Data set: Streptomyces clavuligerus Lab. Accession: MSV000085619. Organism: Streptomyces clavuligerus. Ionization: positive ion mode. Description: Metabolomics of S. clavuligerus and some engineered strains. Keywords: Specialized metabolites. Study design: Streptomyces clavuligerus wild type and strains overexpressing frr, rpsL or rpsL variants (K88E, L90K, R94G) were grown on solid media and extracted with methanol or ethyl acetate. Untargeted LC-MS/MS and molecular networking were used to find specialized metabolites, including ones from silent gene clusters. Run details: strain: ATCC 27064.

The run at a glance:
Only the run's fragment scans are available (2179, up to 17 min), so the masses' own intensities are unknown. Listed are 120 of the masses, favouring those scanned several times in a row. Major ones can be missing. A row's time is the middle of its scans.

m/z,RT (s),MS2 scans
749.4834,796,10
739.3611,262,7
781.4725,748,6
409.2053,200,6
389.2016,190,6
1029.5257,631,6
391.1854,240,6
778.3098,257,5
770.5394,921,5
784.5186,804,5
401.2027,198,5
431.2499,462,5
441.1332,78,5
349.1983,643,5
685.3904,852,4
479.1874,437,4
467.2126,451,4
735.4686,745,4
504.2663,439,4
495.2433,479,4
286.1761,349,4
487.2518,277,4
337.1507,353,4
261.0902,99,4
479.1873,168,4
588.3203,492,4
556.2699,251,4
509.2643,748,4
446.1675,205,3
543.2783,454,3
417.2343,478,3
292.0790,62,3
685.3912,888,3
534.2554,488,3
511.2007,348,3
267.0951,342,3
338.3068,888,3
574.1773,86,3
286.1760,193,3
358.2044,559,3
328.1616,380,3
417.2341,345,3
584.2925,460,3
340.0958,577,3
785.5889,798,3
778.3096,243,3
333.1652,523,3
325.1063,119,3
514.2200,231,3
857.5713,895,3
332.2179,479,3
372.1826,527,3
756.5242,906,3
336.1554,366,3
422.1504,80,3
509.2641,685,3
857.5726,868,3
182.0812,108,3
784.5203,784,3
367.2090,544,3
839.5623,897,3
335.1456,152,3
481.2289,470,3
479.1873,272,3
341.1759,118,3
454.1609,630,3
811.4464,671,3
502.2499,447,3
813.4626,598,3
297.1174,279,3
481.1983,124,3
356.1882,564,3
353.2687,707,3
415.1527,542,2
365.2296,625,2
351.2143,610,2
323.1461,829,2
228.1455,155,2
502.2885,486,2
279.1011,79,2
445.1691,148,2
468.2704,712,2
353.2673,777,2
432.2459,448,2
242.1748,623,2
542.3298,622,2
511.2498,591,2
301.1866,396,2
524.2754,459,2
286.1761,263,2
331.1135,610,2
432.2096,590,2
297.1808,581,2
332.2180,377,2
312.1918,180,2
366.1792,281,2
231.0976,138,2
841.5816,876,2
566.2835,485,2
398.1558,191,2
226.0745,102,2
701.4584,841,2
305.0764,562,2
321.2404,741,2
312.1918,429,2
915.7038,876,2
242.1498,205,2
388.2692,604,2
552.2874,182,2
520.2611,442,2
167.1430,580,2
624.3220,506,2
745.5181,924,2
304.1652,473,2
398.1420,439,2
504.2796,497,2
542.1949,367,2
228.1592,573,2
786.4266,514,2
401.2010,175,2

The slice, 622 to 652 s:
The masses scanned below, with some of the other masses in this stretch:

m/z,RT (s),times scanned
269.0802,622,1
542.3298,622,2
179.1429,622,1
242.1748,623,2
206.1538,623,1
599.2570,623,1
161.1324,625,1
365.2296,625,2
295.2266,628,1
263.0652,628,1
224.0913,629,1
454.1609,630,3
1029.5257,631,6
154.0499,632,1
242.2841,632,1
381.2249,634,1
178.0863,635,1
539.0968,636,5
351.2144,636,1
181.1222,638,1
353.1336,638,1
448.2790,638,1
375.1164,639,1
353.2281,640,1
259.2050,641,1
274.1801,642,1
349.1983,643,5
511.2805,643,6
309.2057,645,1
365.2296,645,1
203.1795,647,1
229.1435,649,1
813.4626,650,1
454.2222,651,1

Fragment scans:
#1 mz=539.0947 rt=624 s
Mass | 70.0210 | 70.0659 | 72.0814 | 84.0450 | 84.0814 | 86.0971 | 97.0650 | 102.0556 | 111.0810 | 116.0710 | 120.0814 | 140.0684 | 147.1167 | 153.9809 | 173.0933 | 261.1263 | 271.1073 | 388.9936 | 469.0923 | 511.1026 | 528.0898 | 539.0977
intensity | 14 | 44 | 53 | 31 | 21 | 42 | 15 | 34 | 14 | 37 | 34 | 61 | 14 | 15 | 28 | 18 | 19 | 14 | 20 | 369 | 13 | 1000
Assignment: By mass alone: 120.0814 C8H10N+, 116.0710 C5H10NO2+, 102.0556 C4H8NO2+, 86.0971 C5H12N+, 84.0814 C5H10N+, 84.0450 C4H6NO+, 72.0814 C4H10N+.

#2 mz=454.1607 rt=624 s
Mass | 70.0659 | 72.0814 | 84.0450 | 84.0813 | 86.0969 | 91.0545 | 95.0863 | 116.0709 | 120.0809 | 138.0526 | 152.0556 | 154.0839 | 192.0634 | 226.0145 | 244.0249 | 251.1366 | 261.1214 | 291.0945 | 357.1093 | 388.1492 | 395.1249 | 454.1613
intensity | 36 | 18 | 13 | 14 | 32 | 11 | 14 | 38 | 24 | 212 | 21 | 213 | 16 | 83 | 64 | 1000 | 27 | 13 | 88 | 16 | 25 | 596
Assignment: C18H29N3NaO7S+; most likely C18H29N3O7S as [M+Na]+. No structure assigned.
Assigned peaks: 454.1613 C18H29N3NaO7S+ (precursor); 357.1093 C13H22N2NaO6S+; 251.1366 C11H20N2NaO3+; 154.0839 C6H13NNaO2+; 138.0526 C5H9NNaO2+

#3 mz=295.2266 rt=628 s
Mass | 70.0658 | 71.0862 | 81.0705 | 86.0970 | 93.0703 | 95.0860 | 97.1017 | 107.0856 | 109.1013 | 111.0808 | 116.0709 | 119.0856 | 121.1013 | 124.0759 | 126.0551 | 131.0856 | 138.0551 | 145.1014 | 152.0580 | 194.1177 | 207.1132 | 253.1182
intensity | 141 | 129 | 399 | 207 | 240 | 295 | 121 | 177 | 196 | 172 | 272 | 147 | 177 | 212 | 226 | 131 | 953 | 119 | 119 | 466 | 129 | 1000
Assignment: By mass alone: 121.1013 C9H13+, 119.0856 C9H11+, 111.0808 C7H11O+, 109.1013 C8H13+, 107.0856 C8H11+, 97.1017 C7H13+, 95.0860 C7H11+, 93.0703 C7H9+, 86.0970 C5H12N+, 81.0705 C6H9+, 70.0658 C4H8N+.

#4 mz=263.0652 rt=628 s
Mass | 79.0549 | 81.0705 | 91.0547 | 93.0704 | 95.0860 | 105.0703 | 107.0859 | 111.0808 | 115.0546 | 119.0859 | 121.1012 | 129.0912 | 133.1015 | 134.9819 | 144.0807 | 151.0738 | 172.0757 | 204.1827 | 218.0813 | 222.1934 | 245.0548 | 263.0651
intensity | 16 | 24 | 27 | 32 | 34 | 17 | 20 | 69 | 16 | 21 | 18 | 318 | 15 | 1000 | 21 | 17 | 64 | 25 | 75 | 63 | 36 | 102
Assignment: By mass alone: 111.0808 C7H11O+. Formula candidates: C8H17NaO6P+ 0.23.

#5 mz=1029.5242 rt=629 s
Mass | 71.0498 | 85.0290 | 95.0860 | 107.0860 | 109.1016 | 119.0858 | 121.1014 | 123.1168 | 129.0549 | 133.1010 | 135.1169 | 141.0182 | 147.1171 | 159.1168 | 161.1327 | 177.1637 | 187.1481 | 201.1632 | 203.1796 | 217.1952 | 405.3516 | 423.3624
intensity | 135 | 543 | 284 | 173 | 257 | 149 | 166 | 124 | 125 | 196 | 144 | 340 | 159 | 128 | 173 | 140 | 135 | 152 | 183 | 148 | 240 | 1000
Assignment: [M+H]+ of C51H80O21; probably Pisumsaponin I, CC1OC(OC2C(OC3C(OC4CCC5(C)C(CCC6(C)C5CC=C5C7CC(C)(C)CC(OC(=O)CC(=O)O)C7(C)CCC56C)C4(C)CO)OC(C(=O)O)C(O)C3O)OC(CO)C(O)C2O)C(O)C(O)C1O or a near isomer.
Assigned peaks: 423.3624 C30H47O+; 405.3516 C30H45+; 217.1952 C16H25+; 203.1796 C15H23+; 201.1632 C15H21+; 187.1481 C14H19+; 177.1637 C13H21+; 161.1327 C12H17+; 159.1168 C12H15+; 147.1171 C11H15+; 141.0182 C6H5O4+; 135.1169 C10H15+; 133.1010 C10H13+; 129.0549 C6H9O3+; 123.1168 C9H15+; 121.1014 C9H13+; 119.0858 C9H11+; 109.1016 C8H13+; 107.0860 C8H11+; 95.0860 C7H11+; 85.0290 C4H5O2+; 71.0498 C4H7O+
Ranked candidates for C51H80O21 [M+H]+: Pisumsaponin I, CC1OC(OC2C(OC3C(OC4CCC5(C)C(CCC6(C)C5CC=C5C7CC(C)(C)CC(OC(=O)CC(=O)O)C7(C)CCC56C)C4(C)CO)OC(C(=O)O)C(O)C3O)OC(CO)C(O)C2O)C(O)C(O)C1O 0.10; other 0.90

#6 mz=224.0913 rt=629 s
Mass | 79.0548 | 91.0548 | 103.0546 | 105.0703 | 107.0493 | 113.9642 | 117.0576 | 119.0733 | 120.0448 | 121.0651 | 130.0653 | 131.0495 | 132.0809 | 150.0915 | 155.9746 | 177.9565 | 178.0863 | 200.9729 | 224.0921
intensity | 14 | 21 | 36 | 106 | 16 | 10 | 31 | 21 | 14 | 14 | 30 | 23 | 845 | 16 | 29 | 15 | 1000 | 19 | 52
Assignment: [M+H]+ of C11H13NO4; best candidate, uncertain: 2-(carboxymethylamino)-3-phenylpropanoic acid, O=C(O)CNC(Cc1ccccc1)C(=O)O. Likely class: Carboxylic acids and derivatives.
Assigned peaks: 224.0921 C11H14NO4+ (precursor); 178.0863 C10H12NO2+; 132.0809 C9H10N+; 105.0703 C8H9+
Ranked candidates for C11H13NO4 [M+H]+: 2-(carboxymethylamino)-3-phenylpropanoic acid, O=C(O)CNC(Cc1ccccc1)C(=O)O 0.52; other 0.48

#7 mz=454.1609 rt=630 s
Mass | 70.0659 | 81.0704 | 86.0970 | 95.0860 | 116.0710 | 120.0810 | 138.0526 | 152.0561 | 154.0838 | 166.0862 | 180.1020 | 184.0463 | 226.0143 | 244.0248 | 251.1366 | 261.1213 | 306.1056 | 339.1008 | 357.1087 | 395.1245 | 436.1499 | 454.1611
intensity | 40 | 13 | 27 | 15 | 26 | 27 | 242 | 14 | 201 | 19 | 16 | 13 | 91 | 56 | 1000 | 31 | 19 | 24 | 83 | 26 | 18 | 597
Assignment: C18H29N3NaO7S+; most likely C18H29N3O7S as [M+Na]+. No structure assigned.
Assigned peaks: 454.1611 C18H29N3NaO7S+ (precursor); 357.1087 C13H22N2NaO6S+; 251.1366 C11H20N2NaO3+; 154.0838 C6H13NNaO2+; 138.0526 C5H9NNaO2+

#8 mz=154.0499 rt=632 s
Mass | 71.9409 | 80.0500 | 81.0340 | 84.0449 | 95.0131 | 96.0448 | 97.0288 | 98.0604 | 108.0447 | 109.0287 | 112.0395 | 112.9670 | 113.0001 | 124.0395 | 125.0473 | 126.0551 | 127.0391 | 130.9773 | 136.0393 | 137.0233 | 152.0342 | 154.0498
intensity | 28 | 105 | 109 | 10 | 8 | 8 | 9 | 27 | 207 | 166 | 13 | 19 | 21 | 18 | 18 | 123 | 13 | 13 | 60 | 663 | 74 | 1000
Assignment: Ion formula C7H8NO3+; adduct and structure open.
Assigned peaks: 154.0498 C7H8NO3+ (precursor); 137.0233 C7H5O3+; 136.0393 C7H6NO2+; 126.0551 C6H8NO2+; 109.0287 C6H5O2+; 108.0447 C6H6NO+; 98.0604 C5H8NO+; 81.0340 C5H5O+; 80.0500 C5H6N+

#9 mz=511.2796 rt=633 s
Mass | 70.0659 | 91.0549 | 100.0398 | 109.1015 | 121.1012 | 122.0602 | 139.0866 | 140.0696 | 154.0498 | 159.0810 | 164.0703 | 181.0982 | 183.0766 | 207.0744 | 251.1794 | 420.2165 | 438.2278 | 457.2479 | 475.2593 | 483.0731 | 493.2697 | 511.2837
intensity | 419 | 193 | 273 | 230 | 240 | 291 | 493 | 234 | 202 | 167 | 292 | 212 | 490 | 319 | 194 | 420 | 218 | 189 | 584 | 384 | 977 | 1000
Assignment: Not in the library, but it fragments like a known compound (CC(=O)C1C(C)CC2C1C=CC1C3CC=CC(=O)NCCC(O)c4[nH]c(O)c(c4O)C(=O)C=CC3CC12) offset by +2.0157 = +H2. Formula C29H38N2O6, [M+H]+. The link is tentative.
Assigned peaks: 511.2837 C29H39N2O6+ (precursor); 493.2697 C29H37N2O5+; 475.2593 C29H35N2O4+; 457.2479 C29H33N2O3+; 438.2278 C26H32NO5+; 420.2165 C26H30NO4+; 251.1794 C19H23+; 183.0766 C8H11N2O3+; 181.0982 C9H13N2O2+; 164.0703 C9H10NO2+; 159.0810 C11H11O+; 154.0498 C7H8NO3+; 139.0866 C7H11N2O+; 122.0602 C7H8NO+; 121.1012 C9H13+; 109.1015 C8H13+; 100.0398 C4H6NO2+; 91.0549 C7H7+; 70.0659 C4H8N+

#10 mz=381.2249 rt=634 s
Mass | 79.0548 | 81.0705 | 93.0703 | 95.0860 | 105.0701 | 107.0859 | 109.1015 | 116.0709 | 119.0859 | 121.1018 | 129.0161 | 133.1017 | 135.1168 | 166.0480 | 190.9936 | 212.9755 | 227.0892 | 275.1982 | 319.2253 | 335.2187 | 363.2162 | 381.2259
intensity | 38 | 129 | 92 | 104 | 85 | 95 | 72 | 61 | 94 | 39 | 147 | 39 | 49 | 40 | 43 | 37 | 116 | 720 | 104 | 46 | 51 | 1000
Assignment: C19H34NaO6+; most likely C19H34O6 as [M+Na]+. No structure assigned.
Assigned peaks: 381.2259 C19H34NaO6+ (precursor); 319.2253 C18H32NaO3+; 275.1982 C16H28NaO2+; 227.0892 C9H16NaO5+; 135.1168 C10H15+; 133.1017 C10H13+; 129.0161 C3H6NaO4+; 121.1018 C9H13+; 119.0859 C9H11+; 109.1015 C8H13+; 107.0859 C8H11+; 105.0701 C8H9+; 95.0860 C7H11+; 93.0703 C7H9+; 81.0705 C6H9+; 79.0548 C6H7+

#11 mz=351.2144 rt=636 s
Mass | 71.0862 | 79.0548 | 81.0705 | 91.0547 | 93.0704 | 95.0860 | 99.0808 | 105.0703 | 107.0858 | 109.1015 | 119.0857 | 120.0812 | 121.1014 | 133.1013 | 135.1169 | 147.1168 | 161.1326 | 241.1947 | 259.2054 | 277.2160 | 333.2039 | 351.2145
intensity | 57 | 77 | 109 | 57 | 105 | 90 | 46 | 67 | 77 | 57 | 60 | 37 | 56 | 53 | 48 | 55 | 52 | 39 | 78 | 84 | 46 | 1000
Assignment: Losses from the precursor: H2O to 333.2039. By mass alone: 161.1326 C12H17+, 147.1168 C11H15+, 135.1169 C10H15+, 133.1013 C10H13+, 121.1014 C9H13+, 120.0812 C8H10N+, 119.0857 C9H11+, 109.1015 C8H13+, 107.0858 C8H11+, 105.0703 C8H9+, 99.0808 C6H11O+, 95.0860 C7H11+, 93.0704 C7H9+, 91.0547 C7H7+, 81.0705 C6H9+, 79.0548 C6H7+, 71.0862 C5H11+. Formula candidates: C18H32NaO5+ 0.45.

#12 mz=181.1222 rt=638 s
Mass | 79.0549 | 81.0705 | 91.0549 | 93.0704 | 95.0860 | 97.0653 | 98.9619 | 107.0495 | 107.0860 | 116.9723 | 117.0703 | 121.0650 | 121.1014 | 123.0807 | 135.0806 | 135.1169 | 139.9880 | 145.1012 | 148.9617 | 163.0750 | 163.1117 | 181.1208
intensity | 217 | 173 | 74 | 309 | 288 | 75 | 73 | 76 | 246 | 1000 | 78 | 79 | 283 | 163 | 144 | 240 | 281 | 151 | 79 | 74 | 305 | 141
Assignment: C11H17O2+; most likely C11H16O2 as [M+H]+. No structure assigned.
Assigned peaks: 181.1208 C11H17O2+ (precursor); 163.1117 C11H15O+; 145.1012 C11H13+; 135.1169 C10H15+; 135.0806 C9H11O+; 123.0807 C8H11O+; 121.1014 C9H13+; 121.0650 C8H9O+; 117.0703 C9H9+; 107.0860 C8H11+; 107.0495 C7H7O+; 97.0653 C6H9O+; 95.0860 C7H11+; 93.0704 C7H9+; 91.0549 C7H7+; 81.0705 C6H9+; 79.0549 C6H7+

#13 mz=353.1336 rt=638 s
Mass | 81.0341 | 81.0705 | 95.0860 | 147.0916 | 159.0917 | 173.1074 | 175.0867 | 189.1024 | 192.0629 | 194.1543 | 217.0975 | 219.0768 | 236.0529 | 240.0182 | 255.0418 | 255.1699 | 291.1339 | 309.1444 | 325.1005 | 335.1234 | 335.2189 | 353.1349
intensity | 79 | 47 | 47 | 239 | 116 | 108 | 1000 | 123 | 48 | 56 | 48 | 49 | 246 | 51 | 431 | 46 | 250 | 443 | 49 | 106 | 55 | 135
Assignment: Likely Cc1cc2nc(C(=O)O)c(=O)n(CC(O)C(O)C(O)CO)c2cc1C (C16H20N2O7, [M+H]+).
Assigned peaks: 353.1349 C16H21N2O7+ (precursor); 335.1234 C16H19N2O6+; 309.1444 C15H21N2O5+; 291.1339 C15H19N2O4+; 219.0768 C11H11N2O3+ from *n1c(=O)c(C(=O)O)nc2cc(C)c(C)cc21; 217.0975 C12H13N2O2+; 189.1024 C11H13N2O+; 175.0867 C10H11N2O+; 173.1074 C11H13N2+; 159.0917 C10H11N2+; 147.0916 C9H11N2+; 95.0860 C7H11+; 81.0705 C6H9+; 81.0341 C5H5O+
Ranked candidates for C16H20N2O7 [M+H]+: Cc1cc2nc(C(=O)O)c(=O)n(CC(O)C(O)C(O)CO)c2cc1C 0.74; Cc1cc2[nH]c(=O)c(C(=O)O)nc2c(CC(O)C(O)C(O)CO)c1C 0.03; other 0.23

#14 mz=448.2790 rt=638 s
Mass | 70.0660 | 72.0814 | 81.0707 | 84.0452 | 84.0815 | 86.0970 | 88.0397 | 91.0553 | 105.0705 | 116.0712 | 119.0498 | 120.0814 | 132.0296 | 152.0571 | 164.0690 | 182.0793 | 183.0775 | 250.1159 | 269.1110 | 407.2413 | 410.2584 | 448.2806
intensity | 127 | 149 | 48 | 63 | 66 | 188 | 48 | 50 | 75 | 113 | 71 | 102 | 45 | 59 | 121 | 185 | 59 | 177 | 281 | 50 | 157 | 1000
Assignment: By mass alone: 120.0814 C8H10N+, 116.0712 C5H10NO2+, 105.0705 C8H9+, 88.0397 C3H6NO2+, 86.0970 C5H12N+, 72.0814 C4H10N+.

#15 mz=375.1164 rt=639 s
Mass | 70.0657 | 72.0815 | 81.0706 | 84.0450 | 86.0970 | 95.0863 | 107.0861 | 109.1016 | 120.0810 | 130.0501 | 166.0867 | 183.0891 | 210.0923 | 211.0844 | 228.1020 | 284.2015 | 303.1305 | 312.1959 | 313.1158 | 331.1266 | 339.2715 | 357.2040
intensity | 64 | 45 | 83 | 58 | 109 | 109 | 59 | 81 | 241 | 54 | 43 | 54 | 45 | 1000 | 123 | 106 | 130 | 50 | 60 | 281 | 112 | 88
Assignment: Appears at about the same time as scan 13, and together they fit one molecule, C16H20N2O7, as [M+H]+ there and [M+Na]+ here. Likely Cc1cc2nc(C(=O)O)c(=O)n(CC(O)C(O)C(O)CO)c2cc1C (C16H20N2O7, [M+Na]+). Another ion of the same compound would help confirm this.
Assigned peaks: 331.1266 C15H20N2NaO5+; 313.1158 C15H18N2NaO4+; 228.1020 C14H14NO2+; 211.0844 C11H12N2NaO+; 210.0923 C14H12NO+; 183.0891 C10H12N2Na+; 166.0867 C9H12NO2+; 130.0501 C5H8NO3+; 120.0810 C8H10N+; 109.1016 C8H13+; 107.0861 C8H11+; 95.0863 C7H11+; 86.0970 C5H12N+; 84.0450 C4H6NO+; 81.0706 C6H9+; 72.0815 C4H10N+; 70.0657 C4H8N+

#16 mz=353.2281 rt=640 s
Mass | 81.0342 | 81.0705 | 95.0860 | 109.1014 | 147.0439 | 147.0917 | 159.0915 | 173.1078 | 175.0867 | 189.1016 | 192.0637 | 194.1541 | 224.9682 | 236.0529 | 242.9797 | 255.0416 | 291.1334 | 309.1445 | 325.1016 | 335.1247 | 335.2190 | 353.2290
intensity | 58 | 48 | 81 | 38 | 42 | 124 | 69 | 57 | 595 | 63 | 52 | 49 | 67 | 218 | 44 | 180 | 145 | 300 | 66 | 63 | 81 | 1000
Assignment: Losses from the precursor: H2O to 335.2190. By mass alone: 147.0917 C9H11N2+, 109.1014 C8H13+, 95.0860 C7H11+, 81.0705 C6H9+, 81.0342 C5H5O+.

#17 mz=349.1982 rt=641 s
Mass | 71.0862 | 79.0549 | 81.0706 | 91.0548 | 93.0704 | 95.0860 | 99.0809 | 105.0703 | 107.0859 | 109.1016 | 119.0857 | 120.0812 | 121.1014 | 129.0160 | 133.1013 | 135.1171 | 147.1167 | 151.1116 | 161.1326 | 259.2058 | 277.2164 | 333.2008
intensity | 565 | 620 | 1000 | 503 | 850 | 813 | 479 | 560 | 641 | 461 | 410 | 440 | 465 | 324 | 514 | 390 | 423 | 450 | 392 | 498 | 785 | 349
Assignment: By mass alone: 161.1326 C12H17+, 151.1116 C10H15O+, 147.1167 C11H15+, 135.1171 C10H15+, 133.1013 C10H13+, 121.1014 C9H13+, 120.0812 C8H10N+, 119.0857 C9H11+, 109.1016 C8H13+, 107.0859 C8H11+, 105.0703 C8H9+, 99.0809 C6H11O+, 95.0860 C7H11+, 93.0704 C7H9+, 91.0548 C7H7+, 81.0706 C6H9+, 79.0549 C6H7+. Formula candidates: C18H30NaO5+ 0.11.

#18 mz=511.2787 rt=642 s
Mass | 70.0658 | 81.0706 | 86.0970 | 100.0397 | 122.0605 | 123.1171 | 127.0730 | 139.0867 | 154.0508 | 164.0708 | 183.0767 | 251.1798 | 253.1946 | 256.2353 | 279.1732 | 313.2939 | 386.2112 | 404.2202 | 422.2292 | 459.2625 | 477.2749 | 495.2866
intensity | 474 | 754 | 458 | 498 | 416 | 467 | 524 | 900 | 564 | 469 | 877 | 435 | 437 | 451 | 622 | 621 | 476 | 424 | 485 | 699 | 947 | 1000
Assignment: C29H39N2O6+; most likely C29H38N2O6 as [M+H]+. No structure assigned. A better scan would help confirm this.
Assigned peaks: 459.2625 C26H37NO6+•; 404.2202 C23H32O6+•; 386.2112 C26H28NO2+; 253.1946 C19H25+; 251.1798 C19H23+; 183.0767 C8H11N2O3+; 164.0708 C9H10NO2+; 154.0508 C7H8NO3+; 139.0867 C7H11N2O+; 123.1171 C9H15+; 122.0605 C7H8NO+; 100.0397 C4H6NO2+; 86.0970 C5H12N+; 81.0706 C6H9+; 70.0658 C4H8N+

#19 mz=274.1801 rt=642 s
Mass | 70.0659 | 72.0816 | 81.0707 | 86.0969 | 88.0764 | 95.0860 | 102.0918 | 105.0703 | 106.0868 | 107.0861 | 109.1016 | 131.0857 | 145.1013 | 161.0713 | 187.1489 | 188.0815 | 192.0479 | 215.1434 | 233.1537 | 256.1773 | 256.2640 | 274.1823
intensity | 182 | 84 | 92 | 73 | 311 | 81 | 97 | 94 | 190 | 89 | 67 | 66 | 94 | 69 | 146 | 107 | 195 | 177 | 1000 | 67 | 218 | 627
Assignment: Best ion formula, uncertain: C17H24NO2+.
Assigned peaks: 274.1823 C17H24NO2+ (precursor); 233.1537 C15H21O2+; 215.1434 C15H19O+; 187.1489 C14H19+; 145.1013 C11H13+; 131.0857 C10H11+; 109.1016 C8H13+; 107.0861 C8H11+; 106.0868 C4H12NO2+; 105.0703 C8H9+; 102.0918 C5H12NO+; 95.0860 C7H11+; 88.0764 C4H10NO+; 86.0969 C5H12N+; 81.0707 C6H9+; 72.0816 C4H10N+; 70.0659 C4H8N+

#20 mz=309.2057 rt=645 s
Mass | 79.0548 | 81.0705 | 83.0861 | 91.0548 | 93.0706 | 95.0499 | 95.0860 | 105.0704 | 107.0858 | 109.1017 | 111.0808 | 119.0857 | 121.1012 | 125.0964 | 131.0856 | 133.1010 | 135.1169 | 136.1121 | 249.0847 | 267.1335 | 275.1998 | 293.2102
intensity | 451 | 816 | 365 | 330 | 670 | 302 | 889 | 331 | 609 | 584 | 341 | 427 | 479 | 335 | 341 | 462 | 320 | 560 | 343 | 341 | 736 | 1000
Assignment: By mass alone: 136.1121 C9H14N+, 135.1169 C10H15+, 133.1010 C10H13+, 131.0856 C10H11+, 125.0964 C8H13O+, 121.1012 C9H13+, 119.0857 C9H11+, 111.0808 C7H11O+, 109.1017 C8H13+, 107.0858 C8H11+, 105.0704 C8H9+, 95.0860 C7H11+, 93.0706 C7H9+, 91.0548 C7H7+, 83.0861 C6H11+, 81.0705 C6H9+, 79.0548 C6H7+.

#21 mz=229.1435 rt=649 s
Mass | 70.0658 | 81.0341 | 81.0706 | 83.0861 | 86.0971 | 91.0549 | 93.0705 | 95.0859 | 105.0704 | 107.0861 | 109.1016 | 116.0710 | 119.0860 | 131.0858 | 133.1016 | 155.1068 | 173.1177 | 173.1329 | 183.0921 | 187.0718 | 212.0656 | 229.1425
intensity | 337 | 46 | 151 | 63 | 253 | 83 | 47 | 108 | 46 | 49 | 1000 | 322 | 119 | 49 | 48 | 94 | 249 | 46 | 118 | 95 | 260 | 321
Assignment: By mass alone: 173.1177 C9H17O3+, 155.1068 C9H15O2+, 109.1016 C8H13+, 95.0859 C7H11+, 86.0971 C5H12N+, 83.0861 C6H11+, 81.0706 C6H9+.

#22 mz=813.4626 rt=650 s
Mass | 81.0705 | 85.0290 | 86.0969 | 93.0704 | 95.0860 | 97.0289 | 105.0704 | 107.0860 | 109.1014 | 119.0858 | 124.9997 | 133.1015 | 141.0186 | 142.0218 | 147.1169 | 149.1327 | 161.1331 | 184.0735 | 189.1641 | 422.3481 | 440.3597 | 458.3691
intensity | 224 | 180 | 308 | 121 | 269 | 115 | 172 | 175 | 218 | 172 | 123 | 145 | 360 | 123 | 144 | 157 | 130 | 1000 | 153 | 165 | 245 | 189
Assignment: By mass alone: 161.1331 C12H17+, 149.1327 C11H17+, 147.1169 C11H15+, 141.0186 C6H5O4+, 133.1015 C10H13+, 119.0858 C9H11+, 109.1014 C8H13+, 107.0860 C8H11+, 105.0704 C8H9+, 97.0289 C5H5O2+, 95.0860 C7H11+, 93.0704 C7H9+, 86.0969 C5H12N+, 85.0290 C4H5O2+, 81.0705 C6H9+.

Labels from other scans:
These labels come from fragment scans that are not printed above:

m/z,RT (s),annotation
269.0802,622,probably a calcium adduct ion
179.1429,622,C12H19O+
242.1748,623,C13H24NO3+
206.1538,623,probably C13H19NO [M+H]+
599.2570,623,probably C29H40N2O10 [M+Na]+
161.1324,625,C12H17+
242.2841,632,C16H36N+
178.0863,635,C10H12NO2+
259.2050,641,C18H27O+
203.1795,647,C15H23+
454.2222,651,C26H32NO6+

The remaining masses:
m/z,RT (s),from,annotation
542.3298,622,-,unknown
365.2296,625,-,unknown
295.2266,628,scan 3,unknown
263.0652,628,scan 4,unknown
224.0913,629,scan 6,"tentatively 2-(carboxymethylamino)-3-phenylpropanoic acid, C11H13NO4 [M+H]+"
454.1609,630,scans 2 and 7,probably C18H29N3O7S [M+Na]+
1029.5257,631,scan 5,"likely Pisumsaponin I or an isomer, C51H80O21 [M+H]+"
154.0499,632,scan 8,C7H8NO3+
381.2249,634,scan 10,probably C19H34O6 [M+Na]+
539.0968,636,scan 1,unknown
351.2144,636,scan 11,unknown
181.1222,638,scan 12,probably C11H16O2 [M+H]+
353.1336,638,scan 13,"likely Cc1cc2nc(C(=O)O)c(=O)n(CC(O)C(O)C(O)CO)c2cc1C, C16H20N2O7 [M+H]+"
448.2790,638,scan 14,unknown
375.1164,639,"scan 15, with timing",probably [M+Na]+ of the molecule that gives 353.1336 (C16H20N2O7)
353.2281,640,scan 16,unknown
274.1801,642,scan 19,tentatively C17H24NO2+
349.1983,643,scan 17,unknown
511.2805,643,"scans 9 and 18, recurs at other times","probably C29H38N2O6 [M+H]+ (perhaps background, or a peak's tail)"
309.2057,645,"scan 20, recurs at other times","unknown (perhaps background, or a peak's tail)"
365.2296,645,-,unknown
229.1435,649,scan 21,unknown
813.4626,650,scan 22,unknown

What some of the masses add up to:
- At 638 s, 2 masses probably come from one molecule, likely Cc1cc2nc(C(=O)O)c(=O)n(CC(O)C(O)C(O)CO)c2cc1C (C16H20N2O7): 353.1336 [M+H]+ and 375.1164 [M+Na]+.